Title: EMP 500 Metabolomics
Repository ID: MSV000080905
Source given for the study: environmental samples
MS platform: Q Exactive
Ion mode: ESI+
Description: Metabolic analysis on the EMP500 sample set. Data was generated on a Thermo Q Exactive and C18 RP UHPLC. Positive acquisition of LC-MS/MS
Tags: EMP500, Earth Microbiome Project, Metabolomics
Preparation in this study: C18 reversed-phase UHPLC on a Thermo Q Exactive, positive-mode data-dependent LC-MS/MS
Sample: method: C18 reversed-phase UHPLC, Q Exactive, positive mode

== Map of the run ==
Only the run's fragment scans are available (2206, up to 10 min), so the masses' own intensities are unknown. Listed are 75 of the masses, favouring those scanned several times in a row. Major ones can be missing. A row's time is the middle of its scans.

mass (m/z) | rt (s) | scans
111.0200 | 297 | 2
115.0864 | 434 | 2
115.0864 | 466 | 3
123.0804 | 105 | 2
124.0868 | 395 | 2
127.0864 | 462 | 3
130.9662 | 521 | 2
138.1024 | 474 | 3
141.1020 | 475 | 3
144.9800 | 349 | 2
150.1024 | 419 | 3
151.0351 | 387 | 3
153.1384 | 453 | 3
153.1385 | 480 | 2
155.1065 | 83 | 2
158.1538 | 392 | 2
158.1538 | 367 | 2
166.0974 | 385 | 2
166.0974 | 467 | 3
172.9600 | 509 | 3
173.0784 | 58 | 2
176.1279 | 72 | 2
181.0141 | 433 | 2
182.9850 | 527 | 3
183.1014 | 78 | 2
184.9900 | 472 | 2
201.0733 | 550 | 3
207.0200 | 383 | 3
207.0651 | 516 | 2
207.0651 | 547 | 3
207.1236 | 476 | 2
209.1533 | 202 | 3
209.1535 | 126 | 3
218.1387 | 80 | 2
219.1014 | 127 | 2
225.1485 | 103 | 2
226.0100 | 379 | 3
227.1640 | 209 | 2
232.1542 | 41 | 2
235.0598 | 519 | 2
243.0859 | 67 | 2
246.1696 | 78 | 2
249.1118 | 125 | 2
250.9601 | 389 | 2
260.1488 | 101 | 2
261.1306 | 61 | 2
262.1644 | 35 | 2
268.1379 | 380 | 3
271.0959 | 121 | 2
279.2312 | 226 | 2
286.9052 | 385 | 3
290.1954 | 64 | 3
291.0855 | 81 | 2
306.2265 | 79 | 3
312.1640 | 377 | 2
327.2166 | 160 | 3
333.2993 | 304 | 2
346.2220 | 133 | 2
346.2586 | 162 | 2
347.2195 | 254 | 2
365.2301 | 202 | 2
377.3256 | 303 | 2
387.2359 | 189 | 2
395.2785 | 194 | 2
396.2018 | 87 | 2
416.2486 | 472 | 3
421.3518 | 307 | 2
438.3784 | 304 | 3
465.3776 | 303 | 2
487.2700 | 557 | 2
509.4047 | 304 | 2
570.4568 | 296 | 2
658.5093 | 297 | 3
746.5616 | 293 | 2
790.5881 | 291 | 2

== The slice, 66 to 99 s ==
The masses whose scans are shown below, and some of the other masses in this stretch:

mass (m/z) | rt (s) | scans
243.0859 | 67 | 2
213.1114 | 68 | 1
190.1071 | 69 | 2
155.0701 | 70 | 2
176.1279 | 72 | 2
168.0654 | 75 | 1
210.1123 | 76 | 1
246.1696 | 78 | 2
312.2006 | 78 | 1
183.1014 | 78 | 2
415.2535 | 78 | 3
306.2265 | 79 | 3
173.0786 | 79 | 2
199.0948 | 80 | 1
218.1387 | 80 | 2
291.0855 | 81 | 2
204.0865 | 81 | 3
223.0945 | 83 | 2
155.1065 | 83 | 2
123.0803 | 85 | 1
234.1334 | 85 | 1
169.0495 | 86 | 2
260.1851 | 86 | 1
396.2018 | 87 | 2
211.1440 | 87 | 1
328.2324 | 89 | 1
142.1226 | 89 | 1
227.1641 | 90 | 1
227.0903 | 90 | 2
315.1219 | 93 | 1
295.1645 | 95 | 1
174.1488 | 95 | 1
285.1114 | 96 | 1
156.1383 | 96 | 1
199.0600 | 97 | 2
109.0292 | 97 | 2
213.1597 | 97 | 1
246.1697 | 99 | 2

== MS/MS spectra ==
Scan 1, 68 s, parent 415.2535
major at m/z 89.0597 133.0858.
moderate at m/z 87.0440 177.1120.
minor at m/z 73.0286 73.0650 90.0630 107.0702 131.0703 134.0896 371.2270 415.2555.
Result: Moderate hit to Nonaethylene glycol, OCCOCCOCCOCCOCCOCCOCCOCCOCCO; C18H38O10 as [M+H]+. The formula is firmer than the structure.
Peak assignments: 415.2555: C18H39O10+ (precursor); 371.2270: C16H35O9+ loss of C2H4O; 177.1120: C8H17O4+; 133.0858: C6H13O3+; 131.0703: C6H11O3+; 107.0702: C4H11O3+; 89.0597: C4H9O2+; 87.0440: C4H7O2+

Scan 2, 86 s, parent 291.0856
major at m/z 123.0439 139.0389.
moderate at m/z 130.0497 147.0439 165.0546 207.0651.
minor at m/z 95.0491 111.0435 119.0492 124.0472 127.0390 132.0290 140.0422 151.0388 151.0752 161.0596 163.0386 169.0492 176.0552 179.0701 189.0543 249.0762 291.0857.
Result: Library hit: epicatechin; C15H14O6; [M+H]+; Oc1cc(O)c2c(c1)OC(c1ccc(O)c(O)c1)C(O)C2. The isomer 3`,4,4`,5,7-Pentahydroxyflavan (Oc1cc(O)c2c(c1)OC(c1ccc(O)c(O)c1)CC2O) fits about as well.
Peak assignments: 291.0857: C15H15O6+ (precursor); 249.0762: C13H13O5+ loss of C2H2O; 207.0651: C11H11O4+ loss of C4H4O2; 189.0543: C11H9O3+; 179.0701: C10H11O3+; 169.0492: C8H9O4+; 165.0546: C9H9O3+; 163.0386: C9H7O3+; 161.0596: C10H9O2+; 151.0388: C8H7O3+; 147.0439: C9H7O2+; 139.0389: C7H7O3+; 123.0439: C7H7O2+; 119.0492: C8H7O+; 95.0491: C6H7O+

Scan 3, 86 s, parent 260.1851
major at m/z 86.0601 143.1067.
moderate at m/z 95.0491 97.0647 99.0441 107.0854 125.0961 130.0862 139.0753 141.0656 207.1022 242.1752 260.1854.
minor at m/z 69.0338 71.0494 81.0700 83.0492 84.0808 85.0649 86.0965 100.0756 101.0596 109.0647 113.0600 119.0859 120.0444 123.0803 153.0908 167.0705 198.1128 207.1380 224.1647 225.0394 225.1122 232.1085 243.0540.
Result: Composition C13H26NO4+; not identified further.
Peak assignments: 260.1854: C13H26NO4+ (precursor); 242.1752: C13H24NO3+ loss of H2O; 207.1380: C13H19O2+ loss of 2 H2O + NH3; 143.1067: C8H15O2+; 139.0753: C8H11O2+; 125.0961: C8H13O+; 123.0803: C8H11O+; 109.0647: C7H9O+; 107.0854: C8H11+; 99.0441: C5H7O2+; 97.0647: C6H9O+; 95.0491: C6H7O+; 83.0492: C5H7O+; 71.0494: C4H7O+

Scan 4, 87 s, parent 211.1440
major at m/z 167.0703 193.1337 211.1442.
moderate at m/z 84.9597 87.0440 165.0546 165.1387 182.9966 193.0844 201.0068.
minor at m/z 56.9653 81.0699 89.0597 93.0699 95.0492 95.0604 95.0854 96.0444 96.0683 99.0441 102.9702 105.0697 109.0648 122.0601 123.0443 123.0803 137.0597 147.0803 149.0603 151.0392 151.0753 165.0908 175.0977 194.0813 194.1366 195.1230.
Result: Composition C11H19N2O2+; not identified further.
Peak assignments: 211.1442: C11H19N2O2+ (precursor); 193.1337: C11H17N2O+ loss of H2O; 165.1387: C10H17N2+ loss of CH2O2; 151.0753: C9H11O2+ loss of C2H8N2; 147.0803: C10H11O+; 137.0597: C8H9O2+ loss of C3H10N2; 123.0443: C7H7O2+ loss of C4H12N2; 105.0697: C8H9+; 95.0492: C6H7O+; 93.0699: C7H9+; 87.0440: C4H7O2+

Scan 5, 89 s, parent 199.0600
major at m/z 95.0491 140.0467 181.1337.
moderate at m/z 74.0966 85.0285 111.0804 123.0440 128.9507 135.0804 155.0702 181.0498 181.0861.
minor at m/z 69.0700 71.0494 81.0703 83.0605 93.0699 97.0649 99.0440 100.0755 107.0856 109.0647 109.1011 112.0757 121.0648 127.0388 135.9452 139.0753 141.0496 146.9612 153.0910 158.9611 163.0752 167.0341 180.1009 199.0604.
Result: C9H10O5, [M+H]+: Syringic acid or an isomer (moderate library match). O(C)c1cc(C(=O)O)cc(OC)c1O.
Peak assignments: 199.0604: C9H11O5+ (precursor); 181.0498: C9H9O4+ loss of H2O; 167.0341: C8H7O4+ loss of CH4O; 155.0702: C8H11O3+ loss of CO2; 140.0467: C7H8O3+•; 127.0388: C6H7O3+ loss of C3H4O2; 123.0440: C7H7O2+ loss of C2H4O3; 95.0491: C6H7O+

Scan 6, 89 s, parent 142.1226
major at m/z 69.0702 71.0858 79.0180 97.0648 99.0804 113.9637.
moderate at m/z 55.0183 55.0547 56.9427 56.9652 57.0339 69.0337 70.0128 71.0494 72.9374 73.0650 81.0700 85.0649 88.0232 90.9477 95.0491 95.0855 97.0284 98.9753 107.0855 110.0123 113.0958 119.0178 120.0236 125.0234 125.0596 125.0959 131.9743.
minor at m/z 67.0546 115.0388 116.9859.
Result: Composition C8H16NO+; not identified further. Possibly formed in the source.
Peak assignments: 125.0959: C8H13O+ loss of NH3; 113.0958: C7H13O+ loss of CH3N; 107.0855: C8H11+ loss of H2O + NH3; 99.0804: C6H11O+ loss of C2H5N; 97.0648: C6H9O+ loss of C2H7N; 95.0855: C7H11+ loss of CH5NO; 85.0649: C5H9O+ loss of C3H7N; 81.0700: C6H9+ loss of C2H7NO; 73.0650: C4H9O+ loss of C4H7N; 71.0858: C5H11+ loss of C3H5NO; 71.0494: C4H7O+ loss of C4H9N; 69.0702: C5H9+ loss of C3H7NO; 69.0337: C4H5O+ loss of C4H11N; 67.0546: C5H7+ loss of C3H9NO; 57.0339: C3H5O+ loss of C5H11N; 55.0547: C4H7+ loss of C4H9NO; 55.0183: C3H3O+ loss of C5H13N

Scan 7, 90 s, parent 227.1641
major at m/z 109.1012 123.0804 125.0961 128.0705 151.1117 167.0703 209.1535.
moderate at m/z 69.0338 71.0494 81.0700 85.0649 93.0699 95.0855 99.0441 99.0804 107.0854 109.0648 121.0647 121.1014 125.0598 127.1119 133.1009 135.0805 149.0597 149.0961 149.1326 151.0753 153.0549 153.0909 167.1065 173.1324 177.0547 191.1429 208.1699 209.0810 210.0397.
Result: C13H23O3+; most likely C13H22O3 as [M+H]+. No structure assigned.
Peak assignments: 209.1535: C13H21O2+ loss of H2O; 191.1429: C13H19O+ loss of 2 H2O; 173.1324: C13H17+ loss of 3 H2O; 167.1065: C10H15O2+ loss of C3H8O; 153.0909: C9H13O2+ loss of C4H10O; 151.1117: C10H15O+ loss of C3H8O2; 149.1326: C11H17+ loss of C2H6O3; 149.0961: C10H13O+; 133.1009: C10H13+; 127.1119: C8H15O+; 125.0961: C8H13O+; 125.0598: C7H9O2+; 123.0804: C8H11O+; 121.1014: C9H13+; 121.0647: C8H9O+; 109.1012: C8H13+; 109.0648: C7H9O+; 107.0854: C8H11+; 99.0804: C6H11O+; 99.0441: C5H7O2+; 95.0855: C7H11+; 93.0699: C7H9+; 85.0649: C5H9O+; 81.0700: C6H9+; 71.0494: C4H7O+; 69.0338: C4H5O+

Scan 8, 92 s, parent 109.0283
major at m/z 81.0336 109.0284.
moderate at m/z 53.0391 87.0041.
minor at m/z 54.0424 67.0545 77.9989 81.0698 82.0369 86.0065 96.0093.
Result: Composition C6H5O2+; not identified further. Possibly formed in the source.
Peak assignments: 109.0284: C6H5O2+ (precursor); 81.0336: C5H5O+ loss of CO; 53.0391: C4H5+ loss of C2O2

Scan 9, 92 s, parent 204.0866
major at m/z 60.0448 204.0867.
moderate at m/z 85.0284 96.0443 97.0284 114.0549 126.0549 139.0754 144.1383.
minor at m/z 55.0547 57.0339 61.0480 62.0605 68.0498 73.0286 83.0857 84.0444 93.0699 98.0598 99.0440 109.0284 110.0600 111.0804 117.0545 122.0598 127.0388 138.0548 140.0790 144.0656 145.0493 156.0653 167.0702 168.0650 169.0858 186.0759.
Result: Composition C8H14NO5+; not identified further. Class: Organooxygen compounds.
Peak assignments: 204.0867: C8H14NO5+ (precursor); 168.0650: C8H10NO3+ loss of 2 H2O; 138.0548: C7H8NO2+; 126.0549: C6H8NO2+ loss of C2H6O3; 114.0549: C5H8NO2+ loss of C3H6O3; 97.0284: C5H5O2+; 96.0443: C5H6NO+; 85.0284: C4H5O2+; 68.0498: C4H6N+; 60.0448: C2H6NO+

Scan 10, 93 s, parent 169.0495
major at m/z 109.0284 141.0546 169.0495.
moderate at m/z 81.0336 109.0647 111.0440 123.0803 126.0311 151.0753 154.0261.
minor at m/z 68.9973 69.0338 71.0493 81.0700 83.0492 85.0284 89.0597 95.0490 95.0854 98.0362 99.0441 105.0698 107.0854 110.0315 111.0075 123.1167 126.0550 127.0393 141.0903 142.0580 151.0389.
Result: Composition C8H9O4+; not identified further.
Peak assignments: 169.0495: C8H9O4+ (precursor); 141.0546: C7H9O3+ loss of CO; 126.0311: C6H6O3+•; 111.0440: C6H7O2+ loss of C2H2O2; 111.0075: C5H3O3+ loss of C3H6O; 109.0284: C6H5O2+ loss of C2H4O2; 81.0336: C5H5O+ loss of C3H4O3

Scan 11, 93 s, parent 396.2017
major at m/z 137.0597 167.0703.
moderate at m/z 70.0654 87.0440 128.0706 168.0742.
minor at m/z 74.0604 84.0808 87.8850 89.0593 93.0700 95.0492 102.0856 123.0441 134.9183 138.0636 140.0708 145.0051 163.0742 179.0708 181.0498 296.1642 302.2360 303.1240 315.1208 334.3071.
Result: C20H30NO7+; most likely C20H26O7 as [M+NH4]+. No structure assigned.
Peak assignments: 167.0703: C9H11O3+; 137.0597: C8H9O2+; 87.0440: C4H7O2+

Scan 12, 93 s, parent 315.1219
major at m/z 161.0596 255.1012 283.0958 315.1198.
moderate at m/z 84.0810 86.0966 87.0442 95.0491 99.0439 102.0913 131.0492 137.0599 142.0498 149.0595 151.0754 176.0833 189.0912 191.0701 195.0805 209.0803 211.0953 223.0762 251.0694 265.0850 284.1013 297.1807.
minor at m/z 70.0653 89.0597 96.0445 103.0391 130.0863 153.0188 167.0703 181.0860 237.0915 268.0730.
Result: Composition C18H19O5+; not identified further.
Peak assignments: 315.1198: C18H19O5+ (precursor); 283.0958: C17H15O4+ loss of CH4O; 265.0850: C17H13O3+; 255.1012: C16H15O3+ loss of C2H4O2; 251.0694: C16H11O3+; 237.0915: C16H13O2+ loss of C2H6O3; 223.0762: C15H11O2+ loss of C3H8O3; 209.0803: C11H13O4+; 195.0805: C14H11O+; 191.0701: C11H11O3+; 189.0912: C12H13O2+; 181.0860: C10H13O3+; 167.0703: C9H11O3+; 161.0596: C10H9O2+; 153.0188: C7H5O4+; 151.0754: C9H11O2+; 149.0595: C9H9O2+; 137.0599: C8H9O2+; 131.0492: C9H7O+; 103.0391: C4H7O3+; 99.0439: C5H7O2+; 95.0491: C6H7O+; 87.0442: C4H7O2+

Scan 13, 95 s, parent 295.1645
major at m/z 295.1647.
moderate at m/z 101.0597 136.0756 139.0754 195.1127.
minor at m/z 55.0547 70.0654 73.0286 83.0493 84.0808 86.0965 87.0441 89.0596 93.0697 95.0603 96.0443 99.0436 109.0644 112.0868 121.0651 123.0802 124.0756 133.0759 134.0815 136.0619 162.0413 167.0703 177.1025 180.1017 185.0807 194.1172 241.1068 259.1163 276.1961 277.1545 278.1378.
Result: C15H23N2O4+; most likely C15H22N2O4 as [M+H]+. No structure assigned.
Peak assignments: 295.1647: C15H23N2O4+ (precursor); 278.1378: C15H20NO4+ loss of NH3; 277.1545: C15H21N2O3+ loss of H2O; 195.1127: C10H15N2O2+; 180.1017: C10H14NO2+; 177.1025: C10H13N2O+; 167.0703: C9H11O3+; 139.0754: C8H11O2+; 136.0756: C8H10NO+; 133.0759: C8H9N2+; 124.0756: C7H10NO+; 123.0802: C8H11O+; 121.0651: C8H9O+; 101.0597: C5H9O2+; 99.0436: C5H7O2+; 96.0443: C5H6NO+; 95.0603: C5H7N2+; 93.0697: C7H9+; 87.0441: C4H7O2+; 86.0965: C5H12N+; 84.0808: C5H10N+; 83.0493: C5H7O+; 73.0286: C3H5O2+; 70.0654: C4H8N+; 55.0547: C4H7+

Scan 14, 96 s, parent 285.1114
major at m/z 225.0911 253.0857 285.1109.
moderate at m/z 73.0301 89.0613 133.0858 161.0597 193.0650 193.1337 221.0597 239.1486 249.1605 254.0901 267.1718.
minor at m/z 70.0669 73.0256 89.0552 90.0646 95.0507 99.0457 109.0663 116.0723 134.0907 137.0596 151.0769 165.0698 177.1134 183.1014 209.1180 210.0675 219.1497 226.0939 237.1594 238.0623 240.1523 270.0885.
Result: Composition C17H17O4+; not identified further.
Peak assignments: 285.1109: C17H17O4+ (precursor); 253.0857: C16H13O3+ loss of CH4O; 225.0911: C15H13O2+ loss of C2H4O2; 221.0597: C15H9O2+; 193.0650: C14H9O+ loss of C3H8O3; 161.0597: C10H9O2+

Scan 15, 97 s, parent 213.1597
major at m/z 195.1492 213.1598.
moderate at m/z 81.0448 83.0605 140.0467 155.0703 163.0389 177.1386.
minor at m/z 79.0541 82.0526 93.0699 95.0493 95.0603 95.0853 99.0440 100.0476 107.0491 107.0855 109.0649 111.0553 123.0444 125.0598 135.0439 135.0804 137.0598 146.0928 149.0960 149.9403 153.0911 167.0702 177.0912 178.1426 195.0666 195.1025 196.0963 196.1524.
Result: Composition C11H21N2O2+; not identified further.
Peak assignments: 213.1598: C11H21N2O2+ (precursor); 195.1492: C11H19N2O+ loss of H2O; 177.1386: C11H17N2+ loss of 2 H2O; 111.0553: C5H7N2O+; 107.0491: C7H7O+; 95.0603: C5H7N2+; 83.0605: C4H7N2+; 81.0448: C4H5N2+

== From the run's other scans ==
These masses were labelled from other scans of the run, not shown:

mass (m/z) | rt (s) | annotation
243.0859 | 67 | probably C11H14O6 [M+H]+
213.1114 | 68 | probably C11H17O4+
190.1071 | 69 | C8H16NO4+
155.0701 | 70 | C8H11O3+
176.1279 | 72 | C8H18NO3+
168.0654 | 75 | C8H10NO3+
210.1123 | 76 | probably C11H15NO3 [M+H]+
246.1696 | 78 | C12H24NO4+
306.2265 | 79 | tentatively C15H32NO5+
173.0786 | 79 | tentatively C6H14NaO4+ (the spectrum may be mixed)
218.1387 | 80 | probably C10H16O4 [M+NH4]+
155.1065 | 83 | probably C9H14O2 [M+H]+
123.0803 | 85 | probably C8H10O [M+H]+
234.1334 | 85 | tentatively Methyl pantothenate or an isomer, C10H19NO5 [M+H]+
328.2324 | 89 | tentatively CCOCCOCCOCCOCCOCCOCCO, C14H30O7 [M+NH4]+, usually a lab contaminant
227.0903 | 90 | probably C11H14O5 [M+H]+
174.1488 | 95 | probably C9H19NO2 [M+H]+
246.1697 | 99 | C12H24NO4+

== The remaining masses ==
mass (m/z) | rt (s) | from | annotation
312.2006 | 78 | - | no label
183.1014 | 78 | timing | probably [M+H-H2O]+ of the molecule that gives 218.1387 (C10H16O4)
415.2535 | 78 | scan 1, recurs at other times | tentatively Nonaethylene glycol or an isomer, C18H38O10 [M+H]+, usually a lab contaminant (perhaps background, or a peak's tail)
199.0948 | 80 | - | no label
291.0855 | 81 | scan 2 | putatively epicatechin or an isomer, C15H14O6 [M+H]+
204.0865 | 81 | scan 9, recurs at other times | C8H14NO5+ (perhaps background, or a peak's tail)
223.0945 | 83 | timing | probably [M+Na]+ of the molecule that gives 218.1387 (C10H16O4)
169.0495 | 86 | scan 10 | C8H9O4+
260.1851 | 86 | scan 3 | C13H26NO4+
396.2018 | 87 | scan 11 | probably C20H26O7 [M+NH4]+
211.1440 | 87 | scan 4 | C11H19N2O2+
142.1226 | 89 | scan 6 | C8H16NO+
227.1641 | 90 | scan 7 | probably C13H22O3 [M+H]+
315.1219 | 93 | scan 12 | C18H19O5+
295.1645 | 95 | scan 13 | probably C15H22N2O4 [M+H]+
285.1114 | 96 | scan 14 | C17H17O4+
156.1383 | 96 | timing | probably [M+H-H2O]+ of the molecule that gives 174.1488 (C9H19NO2)
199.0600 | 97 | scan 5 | tentatively Syringic acid or an isomer, C9H10O5 [M+H]+
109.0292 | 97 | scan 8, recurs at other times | C6H5O2+ (perhaps background, or a peak's tail)
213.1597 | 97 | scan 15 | C11H21N2O2+

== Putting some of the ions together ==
- At 80 s, 3 masses probably come from one molecule, C10H16O4: 218.1387 [M+NH4]+, 223.0945 [M+Na]+ and 183.1014 [M+H-H2O]+.
- At 95 s, 2 masses probably come from one molecule, C9H19NO2: 174.1488 [M+H]+ and 156.1383 [M+H-H2O]+.